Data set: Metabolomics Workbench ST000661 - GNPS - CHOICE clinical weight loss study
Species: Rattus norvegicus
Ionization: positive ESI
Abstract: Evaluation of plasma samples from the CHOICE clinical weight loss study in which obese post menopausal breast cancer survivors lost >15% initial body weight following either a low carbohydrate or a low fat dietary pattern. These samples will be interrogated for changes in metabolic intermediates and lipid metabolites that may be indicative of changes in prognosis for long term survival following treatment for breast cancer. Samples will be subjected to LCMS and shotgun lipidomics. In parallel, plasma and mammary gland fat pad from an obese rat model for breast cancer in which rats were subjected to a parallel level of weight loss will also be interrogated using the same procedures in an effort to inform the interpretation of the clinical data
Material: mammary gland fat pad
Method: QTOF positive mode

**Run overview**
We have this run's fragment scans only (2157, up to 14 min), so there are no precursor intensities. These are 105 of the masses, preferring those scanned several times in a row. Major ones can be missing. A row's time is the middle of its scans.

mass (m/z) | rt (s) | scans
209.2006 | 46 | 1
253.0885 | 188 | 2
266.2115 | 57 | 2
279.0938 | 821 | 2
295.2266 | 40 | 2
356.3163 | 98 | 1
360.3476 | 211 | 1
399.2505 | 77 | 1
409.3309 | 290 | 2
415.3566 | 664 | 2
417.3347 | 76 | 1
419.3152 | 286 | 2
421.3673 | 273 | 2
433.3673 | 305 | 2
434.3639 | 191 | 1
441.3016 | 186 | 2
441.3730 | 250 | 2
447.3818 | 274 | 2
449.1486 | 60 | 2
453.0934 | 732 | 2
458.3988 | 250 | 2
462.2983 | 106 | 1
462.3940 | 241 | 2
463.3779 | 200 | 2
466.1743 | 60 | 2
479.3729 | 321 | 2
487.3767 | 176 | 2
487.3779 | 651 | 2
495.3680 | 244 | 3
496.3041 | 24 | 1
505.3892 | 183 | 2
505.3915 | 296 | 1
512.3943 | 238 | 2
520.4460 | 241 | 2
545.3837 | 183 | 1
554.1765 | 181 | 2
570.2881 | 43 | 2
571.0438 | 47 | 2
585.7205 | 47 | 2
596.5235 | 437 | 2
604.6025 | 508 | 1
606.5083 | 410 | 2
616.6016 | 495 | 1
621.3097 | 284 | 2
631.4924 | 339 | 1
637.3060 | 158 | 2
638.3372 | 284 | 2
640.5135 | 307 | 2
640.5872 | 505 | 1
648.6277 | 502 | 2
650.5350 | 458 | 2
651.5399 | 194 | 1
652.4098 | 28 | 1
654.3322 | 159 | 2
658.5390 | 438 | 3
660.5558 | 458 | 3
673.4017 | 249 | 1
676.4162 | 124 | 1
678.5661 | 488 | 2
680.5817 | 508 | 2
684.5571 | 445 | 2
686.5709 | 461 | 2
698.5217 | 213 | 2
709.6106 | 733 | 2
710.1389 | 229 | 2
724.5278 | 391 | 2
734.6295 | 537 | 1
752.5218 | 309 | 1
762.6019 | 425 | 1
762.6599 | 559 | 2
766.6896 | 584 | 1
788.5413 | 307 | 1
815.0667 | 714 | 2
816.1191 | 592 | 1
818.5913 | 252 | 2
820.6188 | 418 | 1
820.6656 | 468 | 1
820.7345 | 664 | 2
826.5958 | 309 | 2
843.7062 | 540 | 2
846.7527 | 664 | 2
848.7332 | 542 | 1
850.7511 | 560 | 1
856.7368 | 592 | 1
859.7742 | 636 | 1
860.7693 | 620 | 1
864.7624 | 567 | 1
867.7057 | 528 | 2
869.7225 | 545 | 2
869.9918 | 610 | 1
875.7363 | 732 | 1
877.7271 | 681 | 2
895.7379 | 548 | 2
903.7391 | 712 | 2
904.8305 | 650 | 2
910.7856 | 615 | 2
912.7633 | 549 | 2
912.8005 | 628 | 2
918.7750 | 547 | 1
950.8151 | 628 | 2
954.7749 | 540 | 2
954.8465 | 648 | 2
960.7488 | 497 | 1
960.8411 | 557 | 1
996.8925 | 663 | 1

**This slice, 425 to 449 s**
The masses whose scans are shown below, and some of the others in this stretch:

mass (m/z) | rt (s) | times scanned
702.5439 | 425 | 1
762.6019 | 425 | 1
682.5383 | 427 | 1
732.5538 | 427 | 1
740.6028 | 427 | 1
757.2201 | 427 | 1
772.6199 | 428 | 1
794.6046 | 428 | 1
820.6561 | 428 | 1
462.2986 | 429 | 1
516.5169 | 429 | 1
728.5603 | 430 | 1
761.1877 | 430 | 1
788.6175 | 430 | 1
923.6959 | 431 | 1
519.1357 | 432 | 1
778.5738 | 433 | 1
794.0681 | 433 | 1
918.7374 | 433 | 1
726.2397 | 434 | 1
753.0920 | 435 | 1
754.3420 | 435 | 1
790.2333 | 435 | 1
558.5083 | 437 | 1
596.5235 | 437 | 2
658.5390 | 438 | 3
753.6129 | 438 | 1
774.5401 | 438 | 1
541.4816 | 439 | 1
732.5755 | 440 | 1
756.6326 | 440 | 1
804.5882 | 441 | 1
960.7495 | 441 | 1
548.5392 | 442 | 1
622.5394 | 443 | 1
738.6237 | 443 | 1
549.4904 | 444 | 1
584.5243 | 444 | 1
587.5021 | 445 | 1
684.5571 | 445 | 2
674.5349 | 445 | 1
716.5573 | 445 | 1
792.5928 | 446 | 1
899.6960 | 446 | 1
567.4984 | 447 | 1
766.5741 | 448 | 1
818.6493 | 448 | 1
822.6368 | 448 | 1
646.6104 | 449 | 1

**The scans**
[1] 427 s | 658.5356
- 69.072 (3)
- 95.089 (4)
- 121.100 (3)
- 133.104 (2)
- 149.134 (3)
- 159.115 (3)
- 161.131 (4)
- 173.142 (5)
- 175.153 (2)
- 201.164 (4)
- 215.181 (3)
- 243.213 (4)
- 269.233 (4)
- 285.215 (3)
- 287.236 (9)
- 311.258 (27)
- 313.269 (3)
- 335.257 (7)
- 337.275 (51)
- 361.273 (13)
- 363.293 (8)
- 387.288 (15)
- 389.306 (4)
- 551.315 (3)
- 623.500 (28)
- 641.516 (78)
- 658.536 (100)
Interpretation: Lipid: DG 38:6 (C41H68O5, [M+NH4]+).
Peak assignments:
  201.164 C15H21+
  215.181 C16H23+
  243.213 C18H27+
  287.236 C20H31O+
  311.258 C19H35O3+
  335.257 C21H35O3+
  337.275 C21H37O3+
  361.273 C23H37O3+
  387.288 C25H39O3+
  389.306 C25H41O3+
  641.516 C41H69O5+ loss of NH3
  658.536 precursor

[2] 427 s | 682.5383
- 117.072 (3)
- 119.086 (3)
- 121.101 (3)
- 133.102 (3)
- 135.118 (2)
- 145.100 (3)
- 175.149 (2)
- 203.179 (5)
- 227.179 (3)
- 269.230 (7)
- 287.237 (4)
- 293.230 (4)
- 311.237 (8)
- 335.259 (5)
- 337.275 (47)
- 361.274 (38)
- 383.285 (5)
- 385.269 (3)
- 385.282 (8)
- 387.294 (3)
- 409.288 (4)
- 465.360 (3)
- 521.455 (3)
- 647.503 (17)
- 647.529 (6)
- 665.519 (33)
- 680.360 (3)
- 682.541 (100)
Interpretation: diacylglycerol; DG 40:8; C43H68O5; [M+NH4]+.
Peak assignments:
  119.086 C9H11+
  121.101 C9H13+
  133.102 C10H13+
  135.118 C10H15+
  175.149 C13H19+
  203.179 C15H23+
  227.179 C17H23+
  287.237 C20H31O+
  311.237 C22H31O+
  335.259 C21H35O3+
  337.275 C21H37O3+
  361.274 C23H37O3+
  383.285 C25H37NO2+•
  465.360 C28H49O5+
  521.455 C33H61O4+
  647.503 C43H67O4+ loss of H2O + NH3
  647.529 C43H69NO3+•
  665.519 C43H69O5+ loss of NH3
  682.541 precursor

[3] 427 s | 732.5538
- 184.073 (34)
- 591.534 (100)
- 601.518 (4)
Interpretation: The ion is C40H79NO8P+. Estimated probability 0.99. Likely class: Glycerophospholipids.
Peak assignments:
  184.073 C5H15NO4P+
  591.534 C38H71O4+

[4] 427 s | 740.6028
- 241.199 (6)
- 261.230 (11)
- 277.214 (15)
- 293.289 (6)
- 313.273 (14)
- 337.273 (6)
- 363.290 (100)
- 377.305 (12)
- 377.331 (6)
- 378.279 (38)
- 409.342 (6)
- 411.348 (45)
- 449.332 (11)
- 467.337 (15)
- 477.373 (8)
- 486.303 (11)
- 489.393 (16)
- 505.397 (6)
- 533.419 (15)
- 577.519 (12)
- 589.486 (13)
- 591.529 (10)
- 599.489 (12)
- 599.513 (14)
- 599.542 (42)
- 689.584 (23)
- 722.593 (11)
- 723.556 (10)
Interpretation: Best ion formula, uncertain: C43H82NO8+. Estimated probability 0.71.
Peak assignments:
  313.273 C19H37O3+
  337.273 C21H37O3+
  363.290 C23H39O3+
  377.305 C24H41O3+
  378.279 C26H36NO+
  411.348 C25H47O4+
  467.337 C27H47O6+
  577.519 C37H69O4+
  599.489 C35H67O7+
  599.542 C40H71O3+
  722.593 C43H80NO7+ loss of H2O

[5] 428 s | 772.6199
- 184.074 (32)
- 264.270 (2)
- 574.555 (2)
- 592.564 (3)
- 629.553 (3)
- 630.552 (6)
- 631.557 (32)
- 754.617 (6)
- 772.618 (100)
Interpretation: ether phosphatidylcholine; PC O-36:2; C44H86NO7P; [M+H]+. Only the total of carbons and double bonds is known.
Peak assignments:
  184.074 C5H15NO4P+
  264.270 C18H34N+
  574.555 C38H72NO2+
  592.564 C38H74NO3+
  629.553 C41H73O4+
  772.618 precursor

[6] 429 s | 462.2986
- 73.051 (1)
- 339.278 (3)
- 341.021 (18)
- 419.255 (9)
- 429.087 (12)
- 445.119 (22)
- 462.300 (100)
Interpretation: Likely siloxane background ion. Estimated probability 0.95.

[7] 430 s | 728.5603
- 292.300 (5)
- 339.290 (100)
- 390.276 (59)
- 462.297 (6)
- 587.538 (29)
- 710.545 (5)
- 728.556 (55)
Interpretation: [M+H]+ of PE O-36:3, C41H78NO7P. Estimated probability 0.94.
Peak assignments:
  292.300 C20H38N+
  339.290 C21H39O3+
  390.276 C20H41NO4P+
  462.297 C23H45NO6P+
  587.538 C39H71O3+
  710.545 C41H77NO6P+ loss of H2O
  728.556 precursor

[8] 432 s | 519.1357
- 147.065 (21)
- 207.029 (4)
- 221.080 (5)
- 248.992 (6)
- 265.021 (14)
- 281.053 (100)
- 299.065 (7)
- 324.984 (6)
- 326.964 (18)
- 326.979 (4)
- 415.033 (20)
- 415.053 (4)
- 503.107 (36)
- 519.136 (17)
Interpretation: Likely siloxane background ion. Estimated probability 0.95.

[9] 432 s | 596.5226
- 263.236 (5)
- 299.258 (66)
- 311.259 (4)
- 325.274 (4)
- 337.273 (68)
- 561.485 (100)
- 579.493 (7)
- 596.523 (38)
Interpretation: Fragments are those of a diacylglycerol. Mass fits DG 15:0_18:2, C36H66O5, as [M+NH4]+.
Peak assignments:
  263.236 C18H31O+
  299.258 C18H35O3+
  311.259 C19H35O3+
  337.273 C21H37O3+
  561.485 C36H65O4+ loss of H2O + NH3
  596.523 precursor

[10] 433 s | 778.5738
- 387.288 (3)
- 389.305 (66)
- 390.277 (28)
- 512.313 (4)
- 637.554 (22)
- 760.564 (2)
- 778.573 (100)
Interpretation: Likely formula C45H80NO7P ([M+H]+, ion C45H81NO7P+). Estimated probability 0.99. Likely class: Glycerophospholipids.
Peak assignments:
  387.288 C25H39O3+
  389.305 C25H41O3+
  512.313 C27H47NO6P+
  778.573 precursor

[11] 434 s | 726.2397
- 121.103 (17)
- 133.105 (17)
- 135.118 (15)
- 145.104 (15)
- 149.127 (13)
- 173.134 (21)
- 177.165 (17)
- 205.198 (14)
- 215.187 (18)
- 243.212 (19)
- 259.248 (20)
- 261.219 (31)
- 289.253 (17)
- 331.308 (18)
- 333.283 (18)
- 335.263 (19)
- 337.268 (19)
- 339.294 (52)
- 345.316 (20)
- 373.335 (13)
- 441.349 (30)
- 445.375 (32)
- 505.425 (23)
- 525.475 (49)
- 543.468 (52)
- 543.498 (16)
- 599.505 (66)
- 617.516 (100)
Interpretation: Small ions: 135.118 C10H15+. No confident formula. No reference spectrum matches.

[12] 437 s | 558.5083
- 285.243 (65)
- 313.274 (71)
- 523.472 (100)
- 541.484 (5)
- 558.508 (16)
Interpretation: Level 3: DG 14:0_16:0 | C33H64O5 | [M+NH4]+. Branching and the place of the chain on the backbone are not determined.
Peak assignments:
  285.243 C17H33O3+
  313.274 C19H37O3+
  523.472 C33H63O4+ loss of H2O + NH3
  541.484 C33H65O5+ loss of NH3
  558.508 precursor

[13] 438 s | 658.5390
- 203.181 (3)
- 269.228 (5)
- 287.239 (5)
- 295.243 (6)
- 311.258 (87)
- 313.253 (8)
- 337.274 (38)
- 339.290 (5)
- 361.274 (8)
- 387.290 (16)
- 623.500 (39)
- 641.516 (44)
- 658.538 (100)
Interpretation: diacylglycerol; DG 38:6; C41H68O5; [M+NH4]+.
Peak assignments:
  269.228 C20H29+
  287.239 C20H31O+
  295.243 C22H31+
  311.258 C19H35O3+
  313.253 C22H33O+
  337.274 C21H37O3+
  339.290 C21H39O3+
  361.274 C23H37O3+
  387.290 C25H39O3+
  641.516 C41H69O5+ loss of NH3
  658.538 precursor

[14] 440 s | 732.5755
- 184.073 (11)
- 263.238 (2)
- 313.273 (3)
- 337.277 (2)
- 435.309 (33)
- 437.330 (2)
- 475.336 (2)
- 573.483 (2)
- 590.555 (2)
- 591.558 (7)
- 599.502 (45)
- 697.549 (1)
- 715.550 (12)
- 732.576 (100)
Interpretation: Neutral losses: NH3 to 715.550, C2H8NO4P to 591.558. No confident formula. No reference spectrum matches.

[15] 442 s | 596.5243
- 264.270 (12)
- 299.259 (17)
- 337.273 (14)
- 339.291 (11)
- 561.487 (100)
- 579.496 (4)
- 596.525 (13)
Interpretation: Best ion formula, uncertain: C36H70NO5+.
Peak assignments:
  264.270 C18H34N+
  299.259 C18H35O3+
  337.273 C21H37O3+
  339.291 C21H39O3+
  561.487 C36H65O4+ loss of H2O + NH3
  596.525 precursor

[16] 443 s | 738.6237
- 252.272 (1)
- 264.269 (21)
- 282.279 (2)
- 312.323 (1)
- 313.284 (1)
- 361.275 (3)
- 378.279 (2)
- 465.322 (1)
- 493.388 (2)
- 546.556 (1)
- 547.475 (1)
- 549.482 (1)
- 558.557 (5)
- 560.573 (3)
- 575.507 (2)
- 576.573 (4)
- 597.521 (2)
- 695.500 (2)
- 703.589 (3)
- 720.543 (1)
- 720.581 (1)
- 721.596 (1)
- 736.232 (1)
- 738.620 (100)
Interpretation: Probably HexCer 38:1;O2, C44H85NO8, as [M+H-H2O]+. Estimated probability 0.78.
Peak assignments:
  264.269 C18H34N+
  282.279 C18H36NO+
  361.275 C23H37O3+
  378.279 C26H36NO+
  493.388 C30H53O5+
  575.507 C37H67O4+
  576.573 C38H74NO2+
  703.589 C44H79O6+ loss of H2O + NH3
  738.620 precursor

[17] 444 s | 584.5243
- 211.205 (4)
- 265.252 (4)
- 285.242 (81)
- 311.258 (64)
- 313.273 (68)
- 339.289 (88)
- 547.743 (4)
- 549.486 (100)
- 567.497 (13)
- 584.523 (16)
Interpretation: DG 32:1, C35H66O5, [M+NH4]+; diacylglycerol by its class-specific fragments.
Peak assignments:
  285.242 C17H33O3+
  311.258 C19H35O3+
  313.273 C19H37O3+
  339.289 C21H39O3+
  549.486 C35H65O4+ loss of H2O + NH3
  567.497 C35H67O5+ loss of NH3
  584.523 precursor

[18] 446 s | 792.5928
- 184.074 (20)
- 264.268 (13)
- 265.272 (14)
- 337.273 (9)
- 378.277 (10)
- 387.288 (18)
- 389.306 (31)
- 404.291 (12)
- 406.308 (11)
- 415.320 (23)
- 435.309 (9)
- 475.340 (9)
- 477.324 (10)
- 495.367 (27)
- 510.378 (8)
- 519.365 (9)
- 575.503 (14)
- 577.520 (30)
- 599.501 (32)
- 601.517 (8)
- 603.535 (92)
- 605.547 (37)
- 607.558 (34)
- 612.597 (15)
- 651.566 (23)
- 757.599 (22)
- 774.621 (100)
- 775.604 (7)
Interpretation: Best ion formula, uncertain: C46H83NO7P+. This spectrum alone may not be enough to confirm it. Estimated probability 0.51.
Peak assignments:
  184.074 C5H15NO4P+
  264.268 C18H34N+
  337.273 C21H37O3+
  378.277 C19H41NO4P+
  387.288 C25H39O3+
  389.306 C25H41O3+
  404.291 C21H43NO4P+
  406.308 C21H45NO4P+
  415.320 C27H43O3+
  575.503 C37H67O4+
  577.520 C37H69O4+
  599.501 C39H67O4+
  601.517 C39H69O4+
  603.535 C39H71O4+
  605.547 C39H73O4+

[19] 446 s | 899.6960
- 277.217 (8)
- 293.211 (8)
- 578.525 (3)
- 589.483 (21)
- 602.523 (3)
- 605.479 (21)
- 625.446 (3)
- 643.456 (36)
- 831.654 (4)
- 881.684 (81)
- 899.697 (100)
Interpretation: Best ion formula, uncertain: C55H95O9+. This ion alone may not settle the call. Estimated probability 0.53.
Peak assignments:
  277.217 C18H29O2+
  293.211 C18H29O3+
  589.483 C37H65O5+
  605.479 C37H65O6+
  643.456 C39H63O7+
  831.654 C54H87O6+
  881.684 C55H93O8+ loss of H2O
  899.697 precursor

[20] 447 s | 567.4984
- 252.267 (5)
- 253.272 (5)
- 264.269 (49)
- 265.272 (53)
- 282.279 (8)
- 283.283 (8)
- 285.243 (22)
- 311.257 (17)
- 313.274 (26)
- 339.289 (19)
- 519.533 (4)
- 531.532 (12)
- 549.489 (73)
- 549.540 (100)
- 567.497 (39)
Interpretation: Comes out with scan 17, and the two masses fit one molecule, C35H66O5, as [M+NH4]+ there and [M+H]+ here. The ion is then C35H67O5+.

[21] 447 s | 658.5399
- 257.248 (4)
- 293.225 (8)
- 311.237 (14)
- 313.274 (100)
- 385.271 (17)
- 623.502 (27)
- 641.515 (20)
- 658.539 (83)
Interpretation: Fragments are those of a diacylglycerol. Mass fits DG 16:0_22:6, C41H68O5, as [M+NH4]+.
Peak assignments:
  293.225 C22H29+
  311.237 C22H31O+
  313.274 C19H37O3+
  623.502 C41H67O4+ loss of H2O + NH3
  641.515 C41H69O5+ loss of NH3
  658.539 precursor

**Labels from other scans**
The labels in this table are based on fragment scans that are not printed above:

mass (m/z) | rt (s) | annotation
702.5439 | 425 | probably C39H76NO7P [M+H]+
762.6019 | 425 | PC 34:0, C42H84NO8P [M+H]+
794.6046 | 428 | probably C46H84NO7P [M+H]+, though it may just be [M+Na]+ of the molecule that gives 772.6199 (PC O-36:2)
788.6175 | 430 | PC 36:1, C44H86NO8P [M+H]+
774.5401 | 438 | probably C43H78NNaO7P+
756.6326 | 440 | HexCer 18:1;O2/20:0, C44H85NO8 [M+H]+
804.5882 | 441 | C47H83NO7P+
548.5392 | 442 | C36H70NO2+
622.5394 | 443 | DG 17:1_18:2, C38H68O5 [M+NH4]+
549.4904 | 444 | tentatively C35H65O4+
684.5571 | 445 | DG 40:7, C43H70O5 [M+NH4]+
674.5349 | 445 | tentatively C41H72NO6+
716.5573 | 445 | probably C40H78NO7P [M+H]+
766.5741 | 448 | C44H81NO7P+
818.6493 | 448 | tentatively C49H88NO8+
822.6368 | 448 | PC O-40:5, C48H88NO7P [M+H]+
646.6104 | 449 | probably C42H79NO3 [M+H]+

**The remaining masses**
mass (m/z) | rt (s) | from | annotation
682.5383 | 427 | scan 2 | DG 40:8, C43H68O5 [M+NH4]+
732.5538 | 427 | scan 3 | C40H79NO8P+
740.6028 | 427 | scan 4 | tentatively C43H82NO8+
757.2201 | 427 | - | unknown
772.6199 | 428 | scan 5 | PC O-36:2, C44H86NO7P [M+H]+
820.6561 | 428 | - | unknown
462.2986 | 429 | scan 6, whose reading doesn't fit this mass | unknown
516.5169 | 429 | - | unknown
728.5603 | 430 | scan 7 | PE O-36:3, C41H78NO7P [M+H]+
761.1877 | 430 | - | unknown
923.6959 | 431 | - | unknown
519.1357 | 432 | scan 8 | probably a siloxane background ion
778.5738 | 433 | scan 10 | probably C45H80NO7P [M+H]+
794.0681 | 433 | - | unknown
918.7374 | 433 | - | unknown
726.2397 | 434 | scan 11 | unknown
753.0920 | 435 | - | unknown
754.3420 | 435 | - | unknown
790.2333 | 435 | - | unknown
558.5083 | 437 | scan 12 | DG 14:0_16:0, C33H64O5 [M+NH4]+
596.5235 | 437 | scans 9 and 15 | DG 15:0_18:2, C36H66O5 [M+NH4]+
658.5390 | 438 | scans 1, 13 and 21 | DG 38:6, C41H68O5 [M+NH4]+
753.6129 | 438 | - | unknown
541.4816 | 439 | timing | probably [M+H]+ of the molecule that gives 558.5083 (DG 14:0_16:0)
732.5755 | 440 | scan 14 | unknown
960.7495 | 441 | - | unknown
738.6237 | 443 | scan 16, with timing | probably [M+H-H2O]+ of the molecule that gives 756.6326 (HexCer 18:1;O2/20:0)
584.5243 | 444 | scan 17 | DG 32:1, C35H66O5 [M+NH4]+
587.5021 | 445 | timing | probably [M+H-H2O]+ of the molecule that gives 622.5394 (DG 17:1_18:2)
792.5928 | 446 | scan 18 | tentatively C46H83NO7P+
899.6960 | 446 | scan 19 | tentatively C55H95O9+
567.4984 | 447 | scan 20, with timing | probably [M+H]+ of the molecule that gives 584.5243 (DG 32:1)

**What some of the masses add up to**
- At 437 s, 2 masses probably come from one molecule, DG 14:0_16:0 (C33H64O5): 558.5083 [M+NH4]+ and 541.4816 [M+H]+.
- At 440 s, 2 masses probably come from one molecule, HexCer 18:1;O2/20:0 (C44H85NO8): 756.6326 [M+H]+ and 738.6237 [M+H-H2O]+.
- At 443 s, 2 masses probably come from one molecule, DG 17:1_18:2 (C38H68O5): 622.5394 [M+NH4]+ and 587.5021 [M+H-H2O]+.
- At 444 s, 2 masses probably come from one molecule, DG 32:1 (C35H66O5): 584.5243 [M+NH4]+ and 567.4984 [M+H]+.